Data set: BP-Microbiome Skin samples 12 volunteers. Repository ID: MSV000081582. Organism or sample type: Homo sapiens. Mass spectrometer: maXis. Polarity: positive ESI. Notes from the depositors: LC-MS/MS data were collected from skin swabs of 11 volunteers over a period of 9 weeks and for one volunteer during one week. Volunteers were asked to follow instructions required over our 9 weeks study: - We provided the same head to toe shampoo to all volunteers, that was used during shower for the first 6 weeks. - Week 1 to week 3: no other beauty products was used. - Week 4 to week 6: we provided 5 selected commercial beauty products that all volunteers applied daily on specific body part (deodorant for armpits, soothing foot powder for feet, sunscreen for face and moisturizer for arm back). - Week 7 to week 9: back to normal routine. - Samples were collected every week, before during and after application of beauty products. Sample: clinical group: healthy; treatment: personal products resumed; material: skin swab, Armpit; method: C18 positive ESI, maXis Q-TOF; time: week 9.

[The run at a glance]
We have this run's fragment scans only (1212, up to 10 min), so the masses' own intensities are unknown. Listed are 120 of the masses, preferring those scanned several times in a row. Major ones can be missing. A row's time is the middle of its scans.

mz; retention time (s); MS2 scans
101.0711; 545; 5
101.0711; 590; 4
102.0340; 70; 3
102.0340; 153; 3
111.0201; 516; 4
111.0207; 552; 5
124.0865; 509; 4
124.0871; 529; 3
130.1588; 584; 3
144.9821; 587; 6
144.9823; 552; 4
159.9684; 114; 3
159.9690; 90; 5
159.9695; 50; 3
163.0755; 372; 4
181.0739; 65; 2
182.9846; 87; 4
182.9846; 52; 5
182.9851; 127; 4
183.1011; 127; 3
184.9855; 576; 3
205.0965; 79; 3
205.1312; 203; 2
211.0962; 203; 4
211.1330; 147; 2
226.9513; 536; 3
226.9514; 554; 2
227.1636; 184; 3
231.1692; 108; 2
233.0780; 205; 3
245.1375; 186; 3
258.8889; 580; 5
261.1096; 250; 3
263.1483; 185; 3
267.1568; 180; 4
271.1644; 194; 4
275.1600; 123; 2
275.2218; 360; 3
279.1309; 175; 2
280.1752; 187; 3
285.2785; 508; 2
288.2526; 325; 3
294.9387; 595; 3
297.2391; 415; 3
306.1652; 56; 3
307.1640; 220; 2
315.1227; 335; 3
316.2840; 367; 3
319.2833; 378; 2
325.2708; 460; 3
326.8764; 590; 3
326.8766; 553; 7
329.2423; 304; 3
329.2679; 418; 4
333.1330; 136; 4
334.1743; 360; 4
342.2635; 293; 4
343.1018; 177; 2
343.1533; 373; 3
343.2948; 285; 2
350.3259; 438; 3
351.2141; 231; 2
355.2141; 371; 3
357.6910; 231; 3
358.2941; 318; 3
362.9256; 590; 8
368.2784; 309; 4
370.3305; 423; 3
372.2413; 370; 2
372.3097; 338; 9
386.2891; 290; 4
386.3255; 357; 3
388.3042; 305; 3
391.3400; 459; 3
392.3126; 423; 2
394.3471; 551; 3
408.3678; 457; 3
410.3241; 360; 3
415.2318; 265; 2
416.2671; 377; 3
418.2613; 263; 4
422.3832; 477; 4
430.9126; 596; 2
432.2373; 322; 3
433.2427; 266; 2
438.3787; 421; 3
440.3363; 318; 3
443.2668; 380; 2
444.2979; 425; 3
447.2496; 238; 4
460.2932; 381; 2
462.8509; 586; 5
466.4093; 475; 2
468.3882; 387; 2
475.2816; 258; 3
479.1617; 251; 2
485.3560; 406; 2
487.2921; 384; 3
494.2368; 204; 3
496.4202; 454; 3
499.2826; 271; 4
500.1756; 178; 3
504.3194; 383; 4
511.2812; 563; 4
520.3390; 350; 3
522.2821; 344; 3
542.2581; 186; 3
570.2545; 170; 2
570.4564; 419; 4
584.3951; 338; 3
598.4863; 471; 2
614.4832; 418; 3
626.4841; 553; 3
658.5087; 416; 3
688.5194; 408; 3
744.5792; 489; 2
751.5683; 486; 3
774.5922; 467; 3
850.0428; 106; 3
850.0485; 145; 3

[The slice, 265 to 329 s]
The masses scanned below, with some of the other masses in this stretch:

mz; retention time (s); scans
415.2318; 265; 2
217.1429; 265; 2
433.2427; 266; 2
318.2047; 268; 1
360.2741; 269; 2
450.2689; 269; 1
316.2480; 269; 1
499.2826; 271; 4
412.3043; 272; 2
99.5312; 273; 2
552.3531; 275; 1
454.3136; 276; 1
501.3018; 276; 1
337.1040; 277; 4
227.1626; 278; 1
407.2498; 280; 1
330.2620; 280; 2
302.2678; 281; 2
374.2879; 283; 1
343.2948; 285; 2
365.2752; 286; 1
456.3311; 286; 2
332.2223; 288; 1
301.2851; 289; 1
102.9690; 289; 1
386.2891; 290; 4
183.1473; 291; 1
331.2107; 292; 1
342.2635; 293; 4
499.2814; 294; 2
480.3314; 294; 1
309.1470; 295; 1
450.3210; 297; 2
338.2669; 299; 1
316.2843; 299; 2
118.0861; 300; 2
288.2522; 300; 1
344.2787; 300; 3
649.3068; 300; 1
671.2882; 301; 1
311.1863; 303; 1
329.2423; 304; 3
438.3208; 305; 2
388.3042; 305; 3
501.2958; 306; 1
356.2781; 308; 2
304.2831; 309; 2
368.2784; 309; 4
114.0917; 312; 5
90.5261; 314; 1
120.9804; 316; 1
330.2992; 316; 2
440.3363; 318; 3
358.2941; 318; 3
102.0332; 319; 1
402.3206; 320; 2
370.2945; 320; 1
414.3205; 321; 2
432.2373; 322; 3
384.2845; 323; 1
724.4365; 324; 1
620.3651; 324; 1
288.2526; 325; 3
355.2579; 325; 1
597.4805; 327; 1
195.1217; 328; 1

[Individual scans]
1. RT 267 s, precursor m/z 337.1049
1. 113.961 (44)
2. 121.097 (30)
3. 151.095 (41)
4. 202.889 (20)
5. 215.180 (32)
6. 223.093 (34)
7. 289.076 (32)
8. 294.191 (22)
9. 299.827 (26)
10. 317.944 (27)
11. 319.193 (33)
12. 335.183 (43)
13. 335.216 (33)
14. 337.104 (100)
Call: Best ion formula, uncertain: C18H18NaO5+. This ion alone may not settle the call. Much of the strong signal is not assigned to this ion.

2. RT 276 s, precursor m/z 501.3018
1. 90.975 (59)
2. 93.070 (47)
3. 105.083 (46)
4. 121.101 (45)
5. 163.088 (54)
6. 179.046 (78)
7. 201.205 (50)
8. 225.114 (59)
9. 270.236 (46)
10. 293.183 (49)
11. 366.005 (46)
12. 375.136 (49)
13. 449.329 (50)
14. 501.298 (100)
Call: Best ion formula, uncertain: C22H41N6O7+. This spectrum alone may not be enough to confirm it.

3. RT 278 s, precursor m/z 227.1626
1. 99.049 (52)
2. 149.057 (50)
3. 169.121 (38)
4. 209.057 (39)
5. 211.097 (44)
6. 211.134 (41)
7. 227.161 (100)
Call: Best ion formula, uncertain: C11H24NaO3+. This ion alone may not settle the call.

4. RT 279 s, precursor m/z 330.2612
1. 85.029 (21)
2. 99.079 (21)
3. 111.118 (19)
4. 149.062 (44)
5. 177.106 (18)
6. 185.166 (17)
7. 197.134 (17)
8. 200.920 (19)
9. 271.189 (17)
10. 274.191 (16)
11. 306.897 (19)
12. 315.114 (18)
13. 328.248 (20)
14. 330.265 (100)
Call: Best ion formula, uncertain: C18H36NO4+. A better scan would help confirm this. Much of the strong signal is not assigned to this ion.

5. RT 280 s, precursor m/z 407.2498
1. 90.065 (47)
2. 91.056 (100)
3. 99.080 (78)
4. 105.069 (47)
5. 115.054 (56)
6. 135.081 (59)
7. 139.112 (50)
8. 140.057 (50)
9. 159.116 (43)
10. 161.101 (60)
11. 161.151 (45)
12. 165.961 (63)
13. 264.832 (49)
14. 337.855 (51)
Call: Unknown.

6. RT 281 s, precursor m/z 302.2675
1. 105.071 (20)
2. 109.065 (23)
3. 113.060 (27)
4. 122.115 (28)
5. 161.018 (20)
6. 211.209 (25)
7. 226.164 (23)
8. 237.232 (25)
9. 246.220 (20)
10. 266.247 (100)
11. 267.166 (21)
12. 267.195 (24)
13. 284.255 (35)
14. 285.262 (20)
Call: The ion is C17H36NO3+. A better scan would help confirm this. Much of the strong signal is not assigned to this ion.

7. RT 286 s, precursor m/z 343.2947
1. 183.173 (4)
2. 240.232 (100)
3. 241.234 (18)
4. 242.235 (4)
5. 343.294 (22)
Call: The ion is C19H39N2O3+. A better scan would help confirm this.
Peak formulas, by exact mass:
343.294 precursor
240.232 C15H30NO+
183.173 C12H23O+

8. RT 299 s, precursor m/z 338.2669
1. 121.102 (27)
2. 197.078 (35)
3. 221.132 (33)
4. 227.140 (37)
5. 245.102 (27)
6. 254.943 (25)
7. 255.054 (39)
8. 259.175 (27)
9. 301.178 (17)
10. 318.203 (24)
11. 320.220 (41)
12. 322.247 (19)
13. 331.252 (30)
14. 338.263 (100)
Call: Best ion formula, uncertain: C18H37NNaO3+. This ion alone may not settle the call.

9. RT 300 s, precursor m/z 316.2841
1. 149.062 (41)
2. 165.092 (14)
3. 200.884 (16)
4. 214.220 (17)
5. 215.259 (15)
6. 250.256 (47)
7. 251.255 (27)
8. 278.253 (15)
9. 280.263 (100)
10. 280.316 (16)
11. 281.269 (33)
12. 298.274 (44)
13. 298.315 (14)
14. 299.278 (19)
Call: Best ion formula, uncertain: C18H38NO3+. Much of the strong signal is not assigned to this ion.

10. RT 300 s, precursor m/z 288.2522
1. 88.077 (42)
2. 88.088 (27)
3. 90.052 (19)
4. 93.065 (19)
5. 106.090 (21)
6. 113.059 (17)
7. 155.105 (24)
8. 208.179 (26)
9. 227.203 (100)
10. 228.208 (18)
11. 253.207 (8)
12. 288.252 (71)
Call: The ion is C16H34NO3+.

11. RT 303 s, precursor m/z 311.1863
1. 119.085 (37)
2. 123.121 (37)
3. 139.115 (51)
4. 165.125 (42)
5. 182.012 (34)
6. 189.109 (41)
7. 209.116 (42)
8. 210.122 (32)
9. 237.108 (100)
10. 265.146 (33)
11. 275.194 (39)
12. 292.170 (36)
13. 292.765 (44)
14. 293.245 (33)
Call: Best ion formula, uncertain: C17H27O5+. This spectrum alone may not be enough to confirm it. Much of the strong signal is not assigned to this ion.

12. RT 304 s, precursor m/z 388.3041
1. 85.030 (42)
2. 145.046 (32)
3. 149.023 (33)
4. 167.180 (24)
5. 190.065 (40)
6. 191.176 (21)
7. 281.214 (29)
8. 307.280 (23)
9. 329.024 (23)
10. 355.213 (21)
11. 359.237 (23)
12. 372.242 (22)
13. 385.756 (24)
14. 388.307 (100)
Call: Best ion formula, uncertain: C21H42NO5+. A better scan would help confirm this. Much of the strong signal is not assigned to this ion.

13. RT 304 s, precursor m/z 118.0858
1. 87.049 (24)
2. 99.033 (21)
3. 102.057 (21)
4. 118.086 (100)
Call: Best ion formula, uncertain: C5H12NO2+. A better scan would help confirm this.

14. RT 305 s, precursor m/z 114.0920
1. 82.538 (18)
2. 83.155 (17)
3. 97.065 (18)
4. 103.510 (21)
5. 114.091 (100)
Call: The ion is C6H12NO+. A better scan would help confirm this.

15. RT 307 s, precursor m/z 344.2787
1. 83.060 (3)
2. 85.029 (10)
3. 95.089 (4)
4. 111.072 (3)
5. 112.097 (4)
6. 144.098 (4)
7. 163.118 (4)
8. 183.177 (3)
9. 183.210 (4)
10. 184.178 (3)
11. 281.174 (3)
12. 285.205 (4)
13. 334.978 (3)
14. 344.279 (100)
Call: Best ion formula, uncertain: C19H38NO4+.

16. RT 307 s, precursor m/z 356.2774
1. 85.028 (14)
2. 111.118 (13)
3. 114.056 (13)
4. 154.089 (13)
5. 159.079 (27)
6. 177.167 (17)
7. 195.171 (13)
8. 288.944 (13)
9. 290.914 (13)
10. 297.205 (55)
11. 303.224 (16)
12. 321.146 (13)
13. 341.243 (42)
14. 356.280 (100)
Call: Best ion formula, uncertain: C20H38NO4+. A better scan would help confirm this.

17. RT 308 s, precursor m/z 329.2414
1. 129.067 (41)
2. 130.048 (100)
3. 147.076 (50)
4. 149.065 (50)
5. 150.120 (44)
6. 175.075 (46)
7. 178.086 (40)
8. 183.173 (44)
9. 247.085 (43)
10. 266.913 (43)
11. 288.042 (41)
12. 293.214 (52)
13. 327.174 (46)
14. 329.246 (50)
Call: The ion is C17H33N2O4+. A better scan would help confirm this. Much of the strong signal is not assigned to this ion.

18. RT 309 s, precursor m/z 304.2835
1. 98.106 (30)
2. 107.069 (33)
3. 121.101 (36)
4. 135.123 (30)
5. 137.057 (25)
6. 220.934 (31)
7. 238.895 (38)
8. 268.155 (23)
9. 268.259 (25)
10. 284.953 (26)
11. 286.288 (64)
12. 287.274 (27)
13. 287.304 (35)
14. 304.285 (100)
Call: The ion is C17H38NO3+. A better scan would help confirm this. Much of the strong signal is not assigned to this ion.

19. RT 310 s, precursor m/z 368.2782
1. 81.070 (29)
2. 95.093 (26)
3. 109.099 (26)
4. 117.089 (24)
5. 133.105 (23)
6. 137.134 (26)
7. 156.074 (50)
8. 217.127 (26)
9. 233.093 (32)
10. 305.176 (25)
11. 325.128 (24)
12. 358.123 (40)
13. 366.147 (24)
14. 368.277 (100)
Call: Best ion formula, uncertain: C21H38NO4+. A better scan would help confirm this. Much of the strong signal is not assigned to this ion.

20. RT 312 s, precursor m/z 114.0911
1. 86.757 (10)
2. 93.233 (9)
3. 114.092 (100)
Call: The ion is C6H12NO+. A better scan would help confirm this.

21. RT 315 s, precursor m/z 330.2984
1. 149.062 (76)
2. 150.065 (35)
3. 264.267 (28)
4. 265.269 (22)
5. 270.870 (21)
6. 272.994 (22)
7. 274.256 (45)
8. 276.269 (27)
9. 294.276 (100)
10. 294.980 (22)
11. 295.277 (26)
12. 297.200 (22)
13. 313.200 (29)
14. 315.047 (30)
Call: The ion is C19H40NO3+. A better scan would help confirm this. Much of the strong signal is not assigned to this ion.

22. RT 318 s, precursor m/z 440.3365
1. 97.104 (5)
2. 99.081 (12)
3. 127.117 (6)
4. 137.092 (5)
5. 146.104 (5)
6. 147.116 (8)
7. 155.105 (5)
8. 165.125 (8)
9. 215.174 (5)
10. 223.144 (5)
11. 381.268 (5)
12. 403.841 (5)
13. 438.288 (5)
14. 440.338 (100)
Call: Best ion formula, uncertain: C25H46NO5+.

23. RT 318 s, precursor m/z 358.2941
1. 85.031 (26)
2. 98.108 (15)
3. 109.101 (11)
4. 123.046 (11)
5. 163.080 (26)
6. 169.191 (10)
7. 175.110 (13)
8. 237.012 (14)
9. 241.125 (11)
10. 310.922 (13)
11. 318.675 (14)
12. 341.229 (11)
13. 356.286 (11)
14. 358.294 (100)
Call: Best ion formula, uncertain: C20H40NO4+. A better scan would help confirm this.

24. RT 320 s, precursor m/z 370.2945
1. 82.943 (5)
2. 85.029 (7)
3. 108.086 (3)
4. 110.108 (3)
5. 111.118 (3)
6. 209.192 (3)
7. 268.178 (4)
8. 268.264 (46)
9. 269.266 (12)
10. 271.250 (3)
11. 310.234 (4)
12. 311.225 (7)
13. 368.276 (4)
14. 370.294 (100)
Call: Best ion formula, uncertain: C21H40NO4+.
Peak formulas, by exact mass:
370.294 precursor
268.264 C17H34NO+
111.118 C8H15+
85.029 C4H5O2+

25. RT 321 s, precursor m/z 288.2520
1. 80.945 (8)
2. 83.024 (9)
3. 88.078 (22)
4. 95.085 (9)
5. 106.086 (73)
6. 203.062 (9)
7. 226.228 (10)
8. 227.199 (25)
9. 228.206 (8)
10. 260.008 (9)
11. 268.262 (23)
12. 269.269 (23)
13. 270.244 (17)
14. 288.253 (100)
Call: Tentatively Lauryl diethanolamide, CCCCCCCCCCCC(=O)N(CCO)CCO or a related isomer (C16H33NO3, [M+H]+). Class: Fatty Acyls.
Peak formulas, by exact mass:
288.253 precursor
270.244 C16H32NO2+
227.199 C14H27O2+
106.086 C4H12NO2+
95.085 C7H11+

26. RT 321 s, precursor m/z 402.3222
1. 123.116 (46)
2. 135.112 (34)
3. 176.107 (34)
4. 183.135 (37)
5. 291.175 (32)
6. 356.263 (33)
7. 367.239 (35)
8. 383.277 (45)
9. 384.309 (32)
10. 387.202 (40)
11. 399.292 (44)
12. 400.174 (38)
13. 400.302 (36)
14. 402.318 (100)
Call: Neutral losses: H2O to 384.309. Fragments with one fitting formula: 135.112 C5H15N2O2+.

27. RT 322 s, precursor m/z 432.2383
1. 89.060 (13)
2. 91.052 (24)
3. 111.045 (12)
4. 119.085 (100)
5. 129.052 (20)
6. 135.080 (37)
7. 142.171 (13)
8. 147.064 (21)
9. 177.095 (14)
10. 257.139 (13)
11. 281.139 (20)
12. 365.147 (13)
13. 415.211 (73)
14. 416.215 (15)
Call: Best ion formula, uncertain: C24H34NO6+.
Peak formulas, by exact mass:
415.211 C24H31O6+
281.139 C15H21O5+
257.139 C13H21O5+
147.064 C6H11O4+
135.080 C9H11O+
119.085 C9H11+
111.045 C6H7O2+

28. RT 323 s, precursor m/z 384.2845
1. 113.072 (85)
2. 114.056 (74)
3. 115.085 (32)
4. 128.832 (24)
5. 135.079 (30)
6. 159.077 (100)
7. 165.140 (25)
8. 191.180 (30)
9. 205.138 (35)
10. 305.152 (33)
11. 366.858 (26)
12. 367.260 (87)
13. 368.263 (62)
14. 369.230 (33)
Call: Ion C20H38N3O4+, likely [M+H]+ of C20H37N3O4; structure open. Class: Carboxylic acids and derivatives.
Peak formulas, by exact mass:
367.260 C20H35N2O4+
191.180 C14H23+
159.077 C6H11N2O3+
135.079 C9H11O+
115.085 C5H11N2O+
114.056 C5H8NO2+
113.072 C5H9N2O+

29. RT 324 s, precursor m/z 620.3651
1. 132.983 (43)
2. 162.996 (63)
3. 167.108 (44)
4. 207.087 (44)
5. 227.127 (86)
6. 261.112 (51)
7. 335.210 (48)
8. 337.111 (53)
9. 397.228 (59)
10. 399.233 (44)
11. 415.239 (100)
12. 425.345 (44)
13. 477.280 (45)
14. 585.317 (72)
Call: The ion is C30H54NO12+. A better scan would help confirm this.

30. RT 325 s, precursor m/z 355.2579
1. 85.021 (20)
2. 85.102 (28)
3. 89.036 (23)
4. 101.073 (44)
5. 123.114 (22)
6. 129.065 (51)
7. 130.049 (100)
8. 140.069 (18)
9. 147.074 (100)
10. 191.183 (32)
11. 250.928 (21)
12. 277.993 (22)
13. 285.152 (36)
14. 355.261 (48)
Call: Tentatively the lipid FA 14:1 amide of glutamine (C19H34N2O4, [M+H]+). Much of the strong signal is not assigned to this ion.

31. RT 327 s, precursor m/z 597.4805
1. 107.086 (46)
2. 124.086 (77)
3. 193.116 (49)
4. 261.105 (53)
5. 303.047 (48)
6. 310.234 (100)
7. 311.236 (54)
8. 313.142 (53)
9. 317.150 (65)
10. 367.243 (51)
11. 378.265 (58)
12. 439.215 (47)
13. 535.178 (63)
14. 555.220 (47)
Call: Elutes with scan 25, and the two masses fit one molecule, C16H33NO3, as [M+H]+ there and [2M+Na]+ here. That would make the ion C32H66N2NaO6+.

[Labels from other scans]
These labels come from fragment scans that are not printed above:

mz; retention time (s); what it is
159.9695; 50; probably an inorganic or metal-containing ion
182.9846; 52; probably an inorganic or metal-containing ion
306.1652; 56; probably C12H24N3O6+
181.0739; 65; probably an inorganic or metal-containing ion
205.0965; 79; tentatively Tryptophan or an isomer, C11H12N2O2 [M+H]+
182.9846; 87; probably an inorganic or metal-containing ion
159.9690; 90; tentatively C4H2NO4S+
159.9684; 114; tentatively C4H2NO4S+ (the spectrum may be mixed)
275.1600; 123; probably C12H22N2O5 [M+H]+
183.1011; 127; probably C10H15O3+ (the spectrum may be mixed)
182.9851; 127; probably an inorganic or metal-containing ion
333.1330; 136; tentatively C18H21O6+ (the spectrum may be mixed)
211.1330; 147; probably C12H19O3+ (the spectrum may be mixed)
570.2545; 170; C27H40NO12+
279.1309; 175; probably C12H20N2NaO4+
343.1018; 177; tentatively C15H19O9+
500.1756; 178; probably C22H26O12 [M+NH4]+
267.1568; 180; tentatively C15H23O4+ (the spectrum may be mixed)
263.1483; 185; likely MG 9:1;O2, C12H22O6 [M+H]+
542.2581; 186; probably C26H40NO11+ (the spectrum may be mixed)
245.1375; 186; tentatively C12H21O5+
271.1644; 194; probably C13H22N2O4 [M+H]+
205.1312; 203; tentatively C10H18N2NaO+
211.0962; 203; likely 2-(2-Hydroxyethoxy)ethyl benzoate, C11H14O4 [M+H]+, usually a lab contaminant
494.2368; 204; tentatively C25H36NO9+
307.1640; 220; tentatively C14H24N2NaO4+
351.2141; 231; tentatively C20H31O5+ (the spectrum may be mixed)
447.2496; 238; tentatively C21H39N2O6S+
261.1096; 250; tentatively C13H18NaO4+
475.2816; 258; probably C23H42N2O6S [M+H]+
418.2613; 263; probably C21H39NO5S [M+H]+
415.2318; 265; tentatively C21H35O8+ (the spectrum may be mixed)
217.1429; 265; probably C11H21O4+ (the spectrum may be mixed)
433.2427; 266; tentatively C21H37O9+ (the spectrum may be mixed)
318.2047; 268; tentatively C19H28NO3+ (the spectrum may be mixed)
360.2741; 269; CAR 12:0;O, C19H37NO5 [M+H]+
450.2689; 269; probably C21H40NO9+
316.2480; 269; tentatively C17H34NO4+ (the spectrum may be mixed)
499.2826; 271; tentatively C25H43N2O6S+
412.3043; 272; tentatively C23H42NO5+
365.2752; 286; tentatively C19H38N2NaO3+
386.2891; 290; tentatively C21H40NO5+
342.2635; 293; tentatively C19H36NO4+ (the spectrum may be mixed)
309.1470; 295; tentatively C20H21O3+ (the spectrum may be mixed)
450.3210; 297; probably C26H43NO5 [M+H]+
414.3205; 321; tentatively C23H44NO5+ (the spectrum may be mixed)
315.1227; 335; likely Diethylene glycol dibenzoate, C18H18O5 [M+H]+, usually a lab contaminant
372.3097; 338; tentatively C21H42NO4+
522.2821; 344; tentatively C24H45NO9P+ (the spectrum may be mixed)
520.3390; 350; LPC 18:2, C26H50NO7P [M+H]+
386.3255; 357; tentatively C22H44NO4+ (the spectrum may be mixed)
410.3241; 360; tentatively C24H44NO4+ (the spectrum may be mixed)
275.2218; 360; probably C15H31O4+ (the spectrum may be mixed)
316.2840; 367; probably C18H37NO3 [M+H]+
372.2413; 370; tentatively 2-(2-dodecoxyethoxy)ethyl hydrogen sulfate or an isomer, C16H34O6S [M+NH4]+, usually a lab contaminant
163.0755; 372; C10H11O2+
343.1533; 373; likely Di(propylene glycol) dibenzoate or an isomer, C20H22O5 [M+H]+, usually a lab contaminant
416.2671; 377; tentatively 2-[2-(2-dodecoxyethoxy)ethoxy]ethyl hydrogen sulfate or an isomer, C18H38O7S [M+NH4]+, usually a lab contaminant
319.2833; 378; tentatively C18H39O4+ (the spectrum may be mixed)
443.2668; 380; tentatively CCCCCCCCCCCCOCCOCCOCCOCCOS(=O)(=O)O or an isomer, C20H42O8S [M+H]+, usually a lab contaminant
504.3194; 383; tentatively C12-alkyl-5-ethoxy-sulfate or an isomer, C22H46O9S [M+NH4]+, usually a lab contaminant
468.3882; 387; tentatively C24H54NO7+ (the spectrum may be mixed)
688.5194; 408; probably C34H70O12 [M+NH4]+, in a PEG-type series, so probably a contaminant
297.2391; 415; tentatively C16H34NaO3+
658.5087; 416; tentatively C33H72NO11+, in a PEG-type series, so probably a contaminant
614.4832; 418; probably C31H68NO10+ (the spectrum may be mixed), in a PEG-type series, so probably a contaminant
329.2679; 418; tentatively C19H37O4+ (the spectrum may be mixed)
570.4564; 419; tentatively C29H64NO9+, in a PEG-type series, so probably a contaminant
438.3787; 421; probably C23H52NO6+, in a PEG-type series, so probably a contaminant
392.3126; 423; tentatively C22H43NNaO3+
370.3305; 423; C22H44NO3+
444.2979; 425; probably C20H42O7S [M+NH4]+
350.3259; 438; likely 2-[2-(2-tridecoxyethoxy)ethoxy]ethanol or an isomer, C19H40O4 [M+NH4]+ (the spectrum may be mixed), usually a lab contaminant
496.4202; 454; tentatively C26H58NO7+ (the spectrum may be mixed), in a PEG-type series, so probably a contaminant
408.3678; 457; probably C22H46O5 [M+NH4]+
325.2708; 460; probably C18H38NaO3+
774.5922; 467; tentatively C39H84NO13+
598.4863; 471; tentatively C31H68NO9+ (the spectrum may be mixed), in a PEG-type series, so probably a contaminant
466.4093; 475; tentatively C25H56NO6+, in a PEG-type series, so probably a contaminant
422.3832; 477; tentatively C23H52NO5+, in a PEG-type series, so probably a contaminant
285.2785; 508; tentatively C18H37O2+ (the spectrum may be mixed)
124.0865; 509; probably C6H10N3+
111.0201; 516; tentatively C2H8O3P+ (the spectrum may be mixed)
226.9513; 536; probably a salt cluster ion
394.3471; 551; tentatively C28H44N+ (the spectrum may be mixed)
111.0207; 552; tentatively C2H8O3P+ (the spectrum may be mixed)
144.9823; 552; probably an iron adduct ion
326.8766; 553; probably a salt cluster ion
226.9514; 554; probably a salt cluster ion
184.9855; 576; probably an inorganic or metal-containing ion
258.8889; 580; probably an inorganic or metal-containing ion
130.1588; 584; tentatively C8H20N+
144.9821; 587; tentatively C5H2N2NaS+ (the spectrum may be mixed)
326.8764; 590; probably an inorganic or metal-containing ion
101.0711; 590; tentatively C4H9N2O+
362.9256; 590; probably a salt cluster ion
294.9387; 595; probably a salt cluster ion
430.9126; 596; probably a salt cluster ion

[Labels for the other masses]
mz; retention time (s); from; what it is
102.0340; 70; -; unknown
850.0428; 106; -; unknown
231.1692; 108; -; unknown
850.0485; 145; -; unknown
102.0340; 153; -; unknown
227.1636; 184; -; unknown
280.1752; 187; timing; probably [M+NH4]+ of the molecule that gives 263.1483 (likely MG 9:1;O2)
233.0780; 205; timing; probably [M+Na]+ of the molecule that gives 211.0962 (likely 2-(2-Hydroxyethoxy)ethyl benzoate), usually a lab contaminant
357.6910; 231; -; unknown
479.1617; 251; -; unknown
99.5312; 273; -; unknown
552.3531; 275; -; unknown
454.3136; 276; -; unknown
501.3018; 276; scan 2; tentatively C22H41N6O7+
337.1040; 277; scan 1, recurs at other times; tentatively C18H18NaO5+ (the spectrum may be mixed) (perhaps background, or a peak's tail)
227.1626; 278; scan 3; tentatively C11H24NaO3+
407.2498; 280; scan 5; unknown
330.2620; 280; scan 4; tentatively C18H36NO4+ (the spectrum may be mixed)
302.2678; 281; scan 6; probably C17H36NO3+ (the spectrum may be mixed)
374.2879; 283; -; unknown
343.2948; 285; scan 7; probably C19H39N2O3+
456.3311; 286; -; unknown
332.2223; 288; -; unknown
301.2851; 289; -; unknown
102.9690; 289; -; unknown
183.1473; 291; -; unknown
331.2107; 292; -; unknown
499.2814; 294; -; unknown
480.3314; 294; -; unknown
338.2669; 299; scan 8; tentatively C18H37NNaO3+
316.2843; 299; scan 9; tentatively C18H38NO3+ (the spectrum may be mixed)
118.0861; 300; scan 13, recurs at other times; tentatively C5H12NO2+ (perhaps background, or a peak's tail)
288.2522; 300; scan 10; probably C16H34NO3+
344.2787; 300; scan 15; tentatively C19H38NO4+
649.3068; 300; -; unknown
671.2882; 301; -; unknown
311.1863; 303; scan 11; tentatively C17H27O5+ (the spectrum may be mixed)
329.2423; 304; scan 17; probably C17H33N2O4+ (the spectrum may be mixed)
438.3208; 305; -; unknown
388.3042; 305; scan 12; tentatively C21H42NO5+ (the spectrum may be mixed)
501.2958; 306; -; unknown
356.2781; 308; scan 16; tentatively C20H38NO4+
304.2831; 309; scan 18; probably C17H38NO3+ (the spectrum may be mixed)
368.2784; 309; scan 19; tentatively C21H38NO4+ (the spectrum may be mixed)
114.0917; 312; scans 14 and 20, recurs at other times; probably C6H12NO+ (perhaps background, or a peak's tail)
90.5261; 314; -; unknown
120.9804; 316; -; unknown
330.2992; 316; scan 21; probably C19H40NO3+ (the spectrum may be mixed)
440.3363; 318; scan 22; tentatively C25H46NO5+
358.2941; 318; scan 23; tentatively C20H40NO4+
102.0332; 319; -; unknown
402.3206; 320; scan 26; unknown
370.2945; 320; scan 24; tentatively C21H40NO4+
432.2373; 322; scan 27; tentatively C24H34NO6+
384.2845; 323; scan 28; probably C20H37N3O4 [M+H]+
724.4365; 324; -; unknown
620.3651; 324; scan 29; probably C30H54NO12+
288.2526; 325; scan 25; tentatively Lauryl diethanolamide or an isomer, C16H33NO3 [M+H]+, usually a lab contaminant
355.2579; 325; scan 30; tentatively FA 14:1 amide of glutamine, C19H34N2O4 [M+H]+ (the spectrum may be mixed)
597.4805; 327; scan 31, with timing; probably [2M+Na]+ of the molecule that gives 288.2526 (tentatively Lauryl diethanolamide or an isomer), usually a lab contaminant
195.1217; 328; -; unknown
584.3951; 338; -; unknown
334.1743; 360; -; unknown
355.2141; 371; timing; probably [M+H]+ of the molecule that gives 372.2413 (tentatively 2-(2-dodecoxyethoxy)ethyl hydrogen sulfate or an isomer), usually a lab contaminant
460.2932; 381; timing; probably [M+NH4]+ of the molecule that gives 443.2668 (tentatively CCCCCCCCCCCCOCCOCCOCCOCCOS(=O)(=O)O or an isomer), usually a lab contaminant
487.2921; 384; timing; probably [M+H]+ of the molecule that gives 504.3194 (tentatively C12-alkyl-5-ethoxy-sulfate or an isomer), usually a lab contaminant
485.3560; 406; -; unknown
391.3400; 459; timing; probably [M+H]+ of the molecule that gives 408.3678 (C22H46O5)
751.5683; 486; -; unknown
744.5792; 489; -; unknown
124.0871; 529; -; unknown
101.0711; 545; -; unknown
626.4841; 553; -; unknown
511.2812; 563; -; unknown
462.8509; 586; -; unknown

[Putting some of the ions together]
- At 185 s, 2 masses probably come from one molecule, likely MG 9:1;O2 (C12H22O6): 263.1483 [M+H]+ and 280.1752 [M+NH4]+.
- At 203 s, 2 masses probably come from one molecule, likely 2-(2-Hydroxyethoxy)ethyl benzoate (C11H14O4), usually a lab contaminant: 211.0962 [M+H]+ and 233.0780 [M+Na]+.
- At 325 s, 2 masses probably come from one molecule, tentatively Lauryl diethanolamide or an isomer (C16H33NO3), usually a lab contaminant: 288.2526 [M+H]+ and 597.4805 [2M+Na]+.
- At 370 s, 2 masses probably come from one molecule, tentatively 2-(2-dodecoxyethoxy)ethyl hydrogen sulfate or an isomer (C16H34O6S), usually a lab contaminant: 372.2413 [M+NH4]+ and 355.2141 [M+H]+.
- At 380 s, 2 masses probably come from one molecule, tentatively CCCCCCCCCCCCOCCOCCOCCOCCOS(=O)(=O)O or an isomer (C20H42O8S), usually a lab contaminant: 443.2668 [M+H]+ and 460.2932 [M+NH4]+.
- At 383 s, 2 masses probably come from one molecule, tentatively C12-alkyl-5-ethoxy-sulfate or an isomer (C22H46O9S), usually a lab contaminant: 504.3194 [M+NH4]+ and 487.2921 [M+H]+.
- At 457 s, 2 masses probably come from one molecule, C22H46O5: 408.3678 [M+NH4]+ and 391.3400 [M+H]+.